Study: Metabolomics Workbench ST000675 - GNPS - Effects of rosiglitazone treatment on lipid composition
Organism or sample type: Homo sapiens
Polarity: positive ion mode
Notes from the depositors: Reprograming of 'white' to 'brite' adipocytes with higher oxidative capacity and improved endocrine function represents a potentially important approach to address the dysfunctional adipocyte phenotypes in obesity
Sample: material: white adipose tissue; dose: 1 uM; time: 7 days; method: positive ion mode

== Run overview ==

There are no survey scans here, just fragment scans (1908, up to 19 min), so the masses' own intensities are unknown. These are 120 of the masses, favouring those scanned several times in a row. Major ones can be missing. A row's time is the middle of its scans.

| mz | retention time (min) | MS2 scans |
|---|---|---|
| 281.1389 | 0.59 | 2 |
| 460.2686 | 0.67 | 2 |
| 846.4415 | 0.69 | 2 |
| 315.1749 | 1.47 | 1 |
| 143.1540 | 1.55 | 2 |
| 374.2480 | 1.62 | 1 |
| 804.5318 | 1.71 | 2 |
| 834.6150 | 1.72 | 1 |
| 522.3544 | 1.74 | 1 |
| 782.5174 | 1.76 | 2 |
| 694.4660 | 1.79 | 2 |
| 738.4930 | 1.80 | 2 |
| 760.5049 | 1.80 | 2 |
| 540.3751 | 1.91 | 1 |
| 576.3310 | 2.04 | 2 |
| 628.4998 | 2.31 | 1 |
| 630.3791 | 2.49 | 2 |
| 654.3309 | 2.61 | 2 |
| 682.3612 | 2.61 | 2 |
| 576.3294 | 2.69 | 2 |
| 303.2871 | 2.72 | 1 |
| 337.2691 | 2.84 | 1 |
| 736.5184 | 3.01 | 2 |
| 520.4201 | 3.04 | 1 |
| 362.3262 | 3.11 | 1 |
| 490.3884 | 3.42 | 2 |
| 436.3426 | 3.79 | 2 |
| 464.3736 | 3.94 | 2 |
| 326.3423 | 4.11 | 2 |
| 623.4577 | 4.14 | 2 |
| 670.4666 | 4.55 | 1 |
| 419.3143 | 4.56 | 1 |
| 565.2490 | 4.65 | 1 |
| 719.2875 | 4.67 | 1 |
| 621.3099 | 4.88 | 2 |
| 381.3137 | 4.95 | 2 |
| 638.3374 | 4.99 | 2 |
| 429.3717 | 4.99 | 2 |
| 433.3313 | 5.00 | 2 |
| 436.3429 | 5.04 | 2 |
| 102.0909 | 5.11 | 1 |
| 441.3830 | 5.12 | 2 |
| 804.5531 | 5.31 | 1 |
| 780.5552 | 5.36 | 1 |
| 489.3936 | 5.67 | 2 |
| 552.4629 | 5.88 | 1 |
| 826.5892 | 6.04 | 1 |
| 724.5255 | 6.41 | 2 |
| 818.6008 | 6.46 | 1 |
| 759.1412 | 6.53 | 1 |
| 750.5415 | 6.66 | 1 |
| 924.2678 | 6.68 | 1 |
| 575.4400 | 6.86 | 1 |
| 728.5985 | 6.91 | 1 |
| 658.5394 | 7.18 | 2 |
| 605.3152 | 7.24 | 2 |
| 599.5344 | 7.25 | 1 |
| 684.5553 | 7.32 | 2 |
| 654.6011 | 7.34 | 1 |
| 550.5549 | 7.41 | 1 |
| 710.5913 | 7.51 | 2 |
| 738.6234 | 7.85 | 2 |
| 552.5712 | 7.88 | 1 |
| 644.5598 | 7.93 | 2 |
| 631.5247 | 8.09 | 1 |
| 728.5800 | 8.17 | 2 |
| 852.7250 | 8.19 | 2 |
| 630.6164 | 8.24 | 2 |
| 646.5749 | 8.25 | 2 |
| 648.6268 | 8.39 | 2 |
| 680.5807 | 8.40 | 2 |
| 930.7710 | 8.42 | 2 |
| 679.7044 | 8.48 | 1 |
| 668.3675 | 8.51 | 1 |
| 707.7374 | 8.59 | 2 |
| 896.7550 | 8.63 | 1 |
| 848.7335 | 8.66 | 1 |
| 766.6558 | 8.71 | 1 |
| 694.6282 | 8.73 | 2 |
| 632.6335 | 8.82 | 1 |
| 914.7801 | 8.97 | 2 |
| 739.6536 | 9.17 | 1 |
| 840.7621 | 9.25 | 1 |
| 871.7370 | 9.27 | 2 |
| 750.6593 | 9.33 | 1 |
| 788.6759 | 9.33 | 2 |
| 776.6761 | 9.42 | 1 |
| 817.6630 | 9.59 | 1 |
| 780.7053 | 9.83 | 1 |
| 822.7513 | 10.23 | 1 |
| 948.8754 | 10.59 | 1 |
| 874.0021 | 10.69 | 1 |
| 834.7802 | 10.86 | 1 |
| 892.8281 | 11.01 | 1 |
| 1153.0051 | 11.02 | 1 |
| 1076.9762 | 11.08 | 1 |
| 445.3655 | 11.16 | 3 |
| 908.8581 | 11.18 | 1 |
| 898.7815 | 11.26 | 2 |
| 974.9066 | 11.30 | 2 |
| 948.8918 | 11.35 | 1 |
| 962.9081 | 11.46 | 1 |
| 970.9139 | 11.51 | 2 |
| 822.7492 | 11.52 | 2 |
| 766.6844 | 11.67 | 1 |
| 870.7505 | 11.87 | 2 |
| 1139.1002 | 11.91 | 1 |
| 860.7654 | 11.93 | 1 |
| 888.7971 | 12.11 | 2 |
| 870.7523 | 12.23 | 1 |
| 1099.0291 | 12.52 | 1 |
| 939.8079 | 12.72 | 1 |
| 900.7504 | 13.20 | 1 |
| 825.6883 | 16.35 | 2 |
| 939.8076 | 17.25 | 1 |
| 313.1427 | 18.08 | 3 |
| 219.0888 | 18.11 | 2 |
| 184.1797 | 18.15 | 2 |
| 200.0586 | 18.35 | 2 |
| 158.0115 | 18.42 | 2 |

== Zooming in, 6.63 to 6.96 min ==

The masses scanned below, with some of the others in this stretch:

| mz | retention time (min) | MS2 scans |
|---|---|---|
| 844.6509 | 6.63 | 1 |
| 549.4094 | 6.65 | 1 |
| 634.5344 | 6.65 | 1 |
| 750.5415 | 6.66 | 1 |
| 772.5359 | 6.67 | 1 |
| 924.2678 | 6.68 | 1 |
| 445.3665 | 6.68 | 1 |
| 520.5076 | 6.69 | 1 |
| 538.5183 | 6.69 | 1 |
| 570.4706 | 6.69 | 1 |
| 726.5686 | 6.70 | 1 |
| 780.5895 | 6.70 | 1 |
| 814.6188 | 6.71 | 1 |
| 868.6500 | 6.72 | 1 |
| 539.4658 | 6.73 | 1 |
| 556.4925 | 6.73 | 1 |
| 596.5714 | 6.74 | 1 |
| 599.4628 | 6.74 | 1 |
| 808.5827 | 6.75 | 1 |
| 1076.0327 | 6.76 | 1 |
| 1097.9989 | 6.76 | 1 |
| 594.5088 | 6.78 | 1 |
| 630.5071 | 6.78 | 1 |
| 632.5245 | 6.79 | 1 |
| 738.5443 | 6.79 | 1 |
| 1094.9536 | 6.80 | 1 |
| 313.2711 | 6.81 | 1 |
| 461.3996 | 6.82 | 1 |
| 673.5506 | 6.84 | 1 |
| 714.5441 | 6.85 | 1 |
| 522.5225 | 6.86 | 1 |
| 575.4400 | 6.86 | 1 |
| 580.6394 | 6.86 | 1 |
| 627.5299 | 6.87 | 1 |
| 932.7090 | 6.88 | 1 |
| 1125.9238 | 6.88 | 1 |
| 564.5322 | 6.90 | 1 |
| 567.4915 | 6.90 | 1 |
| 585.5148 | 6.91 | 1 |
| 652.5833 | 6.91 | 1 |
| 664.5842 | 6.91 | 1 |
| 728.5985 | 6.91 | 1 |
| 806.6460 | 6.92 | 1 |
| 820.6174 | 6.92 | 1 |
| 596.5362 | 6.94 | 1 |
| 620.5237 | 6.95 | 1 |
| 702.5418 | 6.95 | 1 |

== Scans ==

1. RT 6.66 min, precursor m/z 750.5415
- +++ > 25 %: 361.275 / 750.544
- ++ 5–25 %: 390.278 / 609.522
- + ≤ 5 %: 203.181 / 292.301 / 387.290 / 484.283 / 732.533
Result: Likely formula C43H76NO7P ([M+H]+, ion C43H77NO7P+). Likely class: Glycerophospholipids.
Peak assignments: 750.544 C43H77NO7P+ (precursor); 732.533 C43H75NO6P+; 484.283 C25H43NO6P+; 387.290 C25H39O3+; 361.275 C23H37O3+; 292.301 C20H38N+; 203.181 C15H23+

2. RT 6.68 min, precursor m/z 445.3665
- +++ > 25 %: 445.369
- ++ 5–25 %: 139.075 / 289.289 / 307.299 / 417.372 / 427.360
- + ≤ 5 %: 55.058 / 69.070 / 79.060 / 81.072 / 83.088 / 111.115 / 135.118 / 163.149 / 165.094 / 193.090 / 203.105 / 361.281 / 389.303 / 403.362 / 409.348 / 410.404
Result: Composition C29H49O3+; not identified further.
Peak assignments: 445.369 C29H49O3+ (precursor); 427.360 C29H47O2+; 417.372 C28H49O2+; 409.348 C29H45O+; 403.362 C27H47O2+; 389.303 C25H41O3+; 307.299 C21H39O+; 289.289 C21H37+; 163.149 C12H19+; 139.075 C8H11O2+; 135.118 C10H15+; 69.070 C5H9+

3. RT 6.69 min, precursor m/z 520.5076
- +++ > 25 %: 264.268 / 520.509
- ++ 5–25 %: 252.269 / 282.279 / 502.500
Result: Composition C34H66NO2+; not identified further. Likely class: Sphingolipids.
Peak assignments: 520.509 C34H66NO2+ (precursor); 502.500 C34H64NO+; 282.279 C18H36NO+; 264.268 C18H34N+; 252.269 C17H34N+

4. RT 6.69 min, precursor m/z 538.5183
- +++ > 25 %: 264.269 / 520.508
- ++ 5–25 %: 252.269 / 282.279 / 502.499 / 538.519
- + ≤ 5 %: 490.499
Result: ceramide; Cer 18:1;O2/16:0; C34H67NO3; [M+H]+. Double-bond positions are not determined.
Peak assignments: 538.519 C34H68NO3+ (precursor); 520.508 C34H66NO2+; 502.499 C34H64NO+; 490.499 C33H64NO+; 282.279 C18H36NO+; 264.269 C18H34N+; 252.269 C17H34N+

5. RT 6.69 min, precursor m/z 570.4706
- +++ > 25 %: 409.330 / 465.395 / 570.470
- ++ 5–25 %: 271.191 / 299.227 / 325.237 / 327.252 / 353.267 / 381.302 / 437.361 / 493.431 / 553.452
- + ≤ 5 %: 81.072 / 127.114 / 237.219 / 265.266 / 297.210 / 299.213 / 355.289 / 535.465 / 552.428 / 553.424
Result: Level 3: TG 30:1 | C33H60O6 | [M+NH4]+. Sum composition; the individual chains are not resolved.
Peak assignments: 570.470 C33H64NO6+ (precursor); 553.452 C33H61O6+; 493.431 C31H57O4+; 465.395 C29H53O4+; 437.361 C27H49O4+; 409.330 C25H45O4+; 381.302 C23H41O4+; 353.267 C21H37O4+; 327.252 C19H35O4+; 325.237 C19H33O4+; 271.191 C15H27O4+; 127.114 C8H15O+

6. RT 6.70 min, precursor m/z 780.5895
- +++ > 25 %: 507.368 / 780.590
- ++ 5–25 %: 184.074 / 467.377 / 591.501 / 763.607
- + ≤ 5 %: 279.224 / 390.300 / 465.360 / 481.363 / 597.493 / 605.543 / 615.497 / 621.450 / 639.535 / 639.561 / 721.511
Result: Tentative composition C45H83NO7P+.

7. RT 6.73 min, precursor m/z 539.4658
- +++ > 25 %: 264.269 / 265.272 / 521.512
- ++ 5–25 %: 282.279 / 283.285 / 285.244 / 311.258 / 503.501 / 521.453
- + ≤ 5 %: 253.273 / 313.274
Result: Tentative composition C33H63O5+. Some main peaks are unassigned, so the spectrum may be mixed.

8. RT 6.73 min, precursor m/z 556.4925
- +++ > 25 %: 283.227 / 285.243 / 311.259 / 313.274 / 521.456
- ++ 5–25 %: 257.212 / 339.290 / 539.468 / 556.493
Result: Level 3: DG 30:1 | C33H62O5 | [M+NH4]+.
Peak assignments: 556.493 C33H66NO5+ (precursor); 539.468 C33H63O5+; 521.456 C33H61O4+; 339.290 C21H39O3+; 313.274 C19H37O3+; 311.259 C19H35O3+; 285.243 C17H33O3+; 283.227 C17H31O3+; 257.212 C15H29O3+

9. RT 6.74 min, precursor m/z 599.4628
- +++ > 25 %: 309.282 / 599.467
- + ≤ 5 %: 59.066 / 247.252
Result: Tentative composition C36H64NaO5+.
Peak assignments: 599.467 C36H64NaO5+ (precursor); 309.282 C20H37O2+

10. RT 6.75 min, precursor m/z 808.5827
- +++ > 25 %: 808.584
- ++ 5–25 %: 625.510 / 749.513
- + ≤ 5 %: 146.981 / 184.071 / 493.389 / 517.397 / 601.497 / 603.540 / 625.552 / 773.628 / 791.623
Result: Tentative composition C44H84NNaO8P+. Likely class: Glycerophospholipids.
Peak assignments: 808.584 C44H84NNaO8P+ (precursor); 749.513 C41H75NaO8P+; 603.540 C39H71O4+; 517.397 C27H59NaO5P+; 146.981 C2H5NaO4P+

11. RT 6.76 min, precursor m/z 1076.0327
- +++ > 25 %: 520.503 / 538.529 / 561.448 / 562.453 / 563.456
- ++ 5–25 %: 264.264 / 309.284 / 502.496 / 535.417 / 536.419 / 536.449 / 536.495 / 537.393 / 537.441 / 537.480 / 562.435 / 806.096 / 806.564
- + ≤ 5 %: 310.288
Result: Elutes with scan 4, and the two masses fit one molecule, C34H67NO3, as [M+H]+ there and [2M+H]+ here. That would make the ion C68H135N2O6+.

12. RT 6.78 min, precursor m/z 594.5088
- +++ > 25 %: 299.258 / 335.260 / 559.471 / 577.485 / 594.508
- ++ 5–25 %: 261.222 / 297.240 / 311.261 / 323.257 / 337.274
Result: [M+NH4]+ of DG 33:3, C36H64O5 (rule-based lipid annotation).
Peak assignments: 594.508 C36H68NO5+ (precursor); 577.485 C36H65O5+; 559.471 C36H63O4+; 337.274 C21H37O3+; 335.260 C21H35O3+; 323.257 C20H35O3+; 311.261 C19H35O3+; 299.258 C18H35O3+; 261.222 C18H29O+

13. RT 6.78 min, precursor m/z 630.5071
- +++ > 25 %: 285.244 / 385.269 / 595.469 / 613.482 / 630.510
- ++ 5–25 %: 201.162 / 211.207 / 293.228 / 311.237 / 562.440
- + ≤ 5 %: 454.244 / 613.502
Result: Tentative composition C39H68NO5+.
Peak assignments: 630.510 C39H68NO5+ (precursor); 613.482 C39H65O5+; 595.469 C39H63O4+; 311.237 C22H31O+; 293.228 C22H29+; 285.244 C17H33O3+; 211.207 C14H27O+

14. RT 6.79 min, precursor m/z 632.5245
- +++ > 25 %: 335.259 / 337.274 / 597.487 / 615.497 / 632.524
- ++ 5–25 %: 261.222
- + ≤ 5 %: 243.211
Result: The fragments point to diacylglycerol: DG 18:2_18:3, C39H66O5, [M+NH4]+. Double-bond positions are not determined.
Peak assignments: 632.524 C39H70NO5+ (precursor); 615.497 C39H67O5+; 597.487 C39H65O4+; 337.274 C21H37O3+; 335.259 C21H35O3+; 261.222 C18H29O+; 243.211 C18H27+

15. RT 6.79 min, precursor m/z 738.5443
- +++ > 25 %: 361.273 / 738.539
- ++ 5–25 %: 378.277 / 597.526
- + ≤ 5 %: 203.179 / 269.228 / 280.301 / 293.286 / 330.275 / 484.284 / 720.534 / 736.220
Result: Likely formula C42H76NO7P ([M+H]+, ion C42H77NO7P+). Likely class: Glycerophospholipids.
Peak assignments: 738.539 C42H77NO7P+ (precursor); 720.534 C42H75NO6P+; 597.526 C40H69O3+; 484.284 C25H43NO6P+; 361.273 C23H37O3+; 293.286 C20H37O+; 280.301 C19H38N+; 269.228 C20H29+; 203.179 C15H23+

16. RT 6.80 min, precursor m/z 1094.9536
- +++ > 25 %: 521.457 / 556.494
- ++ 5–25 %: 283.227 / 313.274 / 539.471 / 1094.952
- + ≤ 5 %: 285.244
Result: Comes out with scan 8, and together they fit one molecule, C33H62O5, as [M+NH4]+ there and [2M+NH4]+ here. That would make the ion C66H128NO10+.

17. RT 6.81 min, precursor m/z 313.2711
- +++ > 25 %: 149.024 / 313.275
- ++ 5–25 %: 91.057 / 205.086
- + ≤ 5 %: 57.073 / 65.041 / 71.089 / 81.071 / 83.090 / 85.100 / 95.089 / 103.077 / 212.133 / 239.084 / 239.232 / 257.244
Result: Tentative composition C19H37O3+. May be an in-source fragment.

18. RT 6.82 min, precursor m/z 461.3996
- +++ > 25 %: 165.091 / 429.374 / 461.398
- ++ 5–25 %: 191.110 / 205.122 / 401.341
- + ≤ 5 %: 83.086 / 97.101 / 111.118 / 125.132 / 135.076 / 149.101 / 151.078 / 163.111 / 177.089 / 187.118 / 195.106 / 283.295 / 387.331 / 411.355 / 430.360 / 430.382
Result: Likely formula C30H52O3 ([M+H]+, ion C30H53O3+). Likely class: Prenol lipids.
Peak assignments: 461.398 C30H53O3+ (precursor); 429.374 C29H49O2+; 401.341 C27H45O2+; 205.122 C13H17O2+; 165.091 C10H13O2+; 163.111 C11H15O+; 125.132 C9H17+; 111.118 C8H15+; 97.101 C7H13+; 83.086 C6H11+
Candidates for C30H52O3 [M+H]+, with the chance of each: COC1Cc2c(C)c(O)c(C)c(C)c2OC1(C)CCCC(C)CCCC(C)CCCC(C)C, p=0.25; COCc1c(C)c(C)c(O)c2c1OC(C)(CCCC(C)CCCC(C)CCCC(C)C)CC2, p=0.09; COC12OC(C)(CCCC(C)CCCC(C)CCCC(C)C)CCC1=C(C)C(=O)C(C)=C2C, p=0.06; something else, p=0.60

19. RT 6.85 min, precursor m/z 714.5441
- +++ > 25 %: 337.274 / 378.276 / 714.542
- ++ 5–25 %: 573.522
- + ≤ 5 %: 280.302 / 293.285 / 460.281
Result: Tentative composition C40H77NO7P+.
Peak assignments: 714.542 C40H77NO7P+ (precursor); 573.522 C38H69O3+; 460.281 C23H43NO6P+; 378.276 C19H41NO4P+; 337.274 C21H37O3+; 293.285 C20H37O+; 280.302 C19H38N+

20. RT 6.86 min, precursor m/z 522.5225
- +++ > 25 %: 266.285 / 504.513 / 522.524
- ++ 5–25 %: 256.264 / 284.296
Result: Composition C34H68NO2+; not identified further.
Peak assignments: 522.524 C34H68NO2+ (precursor); 504.513 C34H66NO+; 284.296 C18H38NO+; 266.285 C18H36N+; 256.264 C16H34NO+

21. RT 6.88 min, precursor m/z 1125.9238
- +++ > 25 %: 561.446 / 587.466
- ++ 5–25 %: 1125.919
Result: Tentative composition C70H125O10+. Another ion of the same compound would help confirm this. Some main peaks are unassigned, so the spectrum may be mixed.

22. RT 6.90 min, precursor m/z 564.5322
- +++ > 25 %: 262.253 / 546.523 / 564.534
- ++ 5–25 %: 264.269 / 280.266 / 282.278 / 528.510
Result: A weak lead: Cer 36:2;O2, C36H69NO3, [M+H]+.
Peak assignments: 564.534 C36H70NO3+ (precursor); 546.523 C36H68NO2+; 282.278 C18H36NO+; 280.266 C18H34NO+; 264.269 C18H34N+; 262.253 C18H32N+

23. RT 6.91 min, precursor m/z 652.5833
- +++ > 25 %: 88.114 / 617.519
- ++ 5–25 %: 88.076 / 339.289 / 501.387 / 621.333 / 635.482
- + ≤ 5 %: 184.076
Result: By mass alone: 88.114 C5H14N+, 88.076 C4H10NO+. No confident formula. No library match.

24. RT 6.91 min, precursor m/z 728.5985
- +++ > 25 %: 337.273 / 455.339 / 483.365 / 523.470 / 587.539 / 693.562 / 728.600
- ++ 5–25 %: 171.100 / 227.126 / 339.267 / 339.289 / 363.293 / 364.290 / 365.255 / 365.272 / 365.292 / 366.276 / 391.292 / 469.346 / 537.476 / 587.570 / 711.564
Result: Tentative composition C42H82NO8+. This scan alone may not settle the call.
Peak assignments: 728.600 C42H82NO8+ (precursor); 693.562 C42H77O7+; 587.539 C39H71O3+; 523.470 C33H63O4+; 483.365 C28H51O6+; 455.339 C26H47O6+; 365.292 C19H41O6+; 365.255 C18H37O7+; 339.289 C21H39O3+; 339.267 C24H35O+; 337.273 C21H37O3+

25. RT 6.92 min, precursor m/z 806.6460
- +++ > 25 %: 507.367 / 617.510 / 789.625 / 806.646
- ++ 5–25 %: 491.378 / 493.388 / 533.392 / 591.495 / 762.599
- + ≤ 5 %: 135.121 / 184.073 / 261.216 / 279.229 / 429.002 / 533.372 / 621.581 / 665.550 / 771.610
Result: Tentative composition C48H88NO8+. Likely class: Glycerolipids.
Peak assignments: 806.646 C48H88NO8+ (precursor); 789.625 C48H85O8+; 771.610 C48H83O7+; 621.581 C40H77O4+; 591.495 C37H67O5+; 507.367 C30H51O6+; 493.388 C30H53O5+; 491.378 C30H51O5+

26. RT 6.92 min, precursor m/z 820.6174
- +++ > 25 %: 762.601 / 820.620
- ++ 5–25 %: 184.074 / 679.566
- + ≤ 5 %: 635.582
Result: Tentative composition C48H87NO7P+. This scan alone may not settle the call.

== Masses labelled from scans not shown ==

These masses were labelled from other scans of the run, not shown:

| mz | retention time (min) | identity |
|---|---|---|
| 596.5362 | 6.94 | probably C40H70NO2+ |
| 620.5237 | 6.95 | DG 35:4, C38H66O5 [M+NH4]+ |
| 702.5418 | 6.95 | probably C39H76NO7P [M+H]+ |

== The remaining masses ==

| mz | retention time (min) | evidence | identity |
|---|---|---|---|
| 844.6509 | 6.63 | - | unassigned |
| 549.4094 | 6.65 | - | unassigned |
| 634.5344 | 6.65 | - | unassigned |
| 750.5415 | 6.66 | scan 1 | probably C43H76NO7P [M+H]+ |
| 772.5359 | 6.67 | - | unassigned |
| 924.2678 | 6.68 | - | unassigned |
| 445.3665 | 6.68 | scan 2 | C29H49O3+ |
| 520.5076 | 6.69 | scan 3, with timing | probably [M+H-H2O]+ of the molecule that gives 538.5183 (Cer 18:1;O2/16:0) |
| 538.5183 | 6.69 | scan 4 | Cer 18:1;O2/16:0, C34H67NO3 [M+H]+ |
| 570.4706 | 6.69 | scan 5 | TG 30:1, C33H60O6 [M+NH4]+ |
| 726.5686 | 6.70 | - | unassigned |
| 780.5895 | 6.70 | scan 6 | tentatively C45H83NO7P+ |
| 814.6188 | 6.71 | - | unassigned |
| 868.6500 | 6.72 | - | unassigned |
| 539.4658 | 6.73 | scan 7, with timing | probably [M+H]+ of the molecule that gives 556.4925 (DG 30:1) |
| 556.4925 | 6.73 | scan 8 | DG 30:1, C33H62O5 [M+NH4]+ |
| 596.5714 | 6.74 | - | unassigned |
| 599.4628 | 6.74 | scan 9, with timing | probably [M+Na]+ of the molecule that gives 594.5088 (DG 33:3) |
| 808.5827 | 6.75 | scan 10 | tentatively C44H84NNaO8P+ |
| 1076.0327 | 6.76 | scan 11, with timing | probably [2M+H]+ of the molecule that gives 538.5183 (Cer 18:1;O2/16:0) |
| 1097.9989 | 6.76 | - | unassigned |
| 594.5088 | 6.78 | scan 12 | DG 33:3, C36H64O5 [M+NH4]+ |
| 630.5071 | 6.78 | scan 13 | tentatively C39H68NO5+ |
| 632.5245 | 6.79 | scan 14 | DG 18:2_18:3, C39H66O5 [M+NH4]+ |
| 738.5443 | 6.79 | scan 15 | probably C42H76NO7P [M+H]+ |
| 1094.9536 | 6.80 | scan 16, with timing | probably [2M+NH4]+ of the molecule that gives 556.4925 (DG 30:1) |
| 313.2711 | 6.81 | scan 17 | tentatively C19H37O3+ |
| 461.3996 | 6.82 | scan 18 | probably C30H52O3 [M+H]+ |
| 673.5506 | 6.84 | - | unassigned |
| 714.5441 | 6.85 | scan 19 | tentatively C40H77NO7P+ |
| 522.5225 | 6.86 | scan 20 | C34H68NO2+ |
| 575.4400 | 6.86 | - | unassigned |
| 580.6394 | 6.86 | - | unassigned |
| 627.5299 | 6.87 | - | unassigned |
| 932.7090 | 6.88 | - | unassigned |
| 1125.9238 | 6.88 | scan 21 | tentatively C70H125O10+ (the spectrum may be mixed) |
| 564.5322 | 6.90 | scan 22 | tentatively Cer 36:2;O2, C36H69NO3 [M+H]+ |
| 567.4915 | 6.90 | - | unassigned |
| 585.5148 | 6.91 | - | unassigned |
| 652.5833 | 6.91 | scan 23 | unassigned |
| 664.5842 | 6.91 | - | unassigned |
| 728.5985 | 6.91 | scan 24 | tentatively C42H82NO8+ |
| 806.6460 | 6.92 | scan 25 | tentatively C48H88NO8+ |
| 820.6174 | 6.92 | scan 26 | tentatively C48H87NO7P+ |

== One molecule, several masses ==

- At 6.69 min, 3 masses probably come from one molecule, Cer 18:1;O2/16:0 (C34H67NO3): 538.5183 [M+H]+, 520.5076 [M+H-H2O]+ and 1076.0327 [2M+H]+.
- At 6.73 min, 3 masses probably come from one molecule, DG 30:1 (C33H62O5): 556.4925 [M+NH4]+, 539.4658 [M+H]+ and 1094.9536 [2M+NH4]+.
- At 6.78 min, 2 masses probably come from one molecule, DG 33:3 (C36H64O5): 594.5088 [M+NH4]+ and 599.4628 [M+Na]+.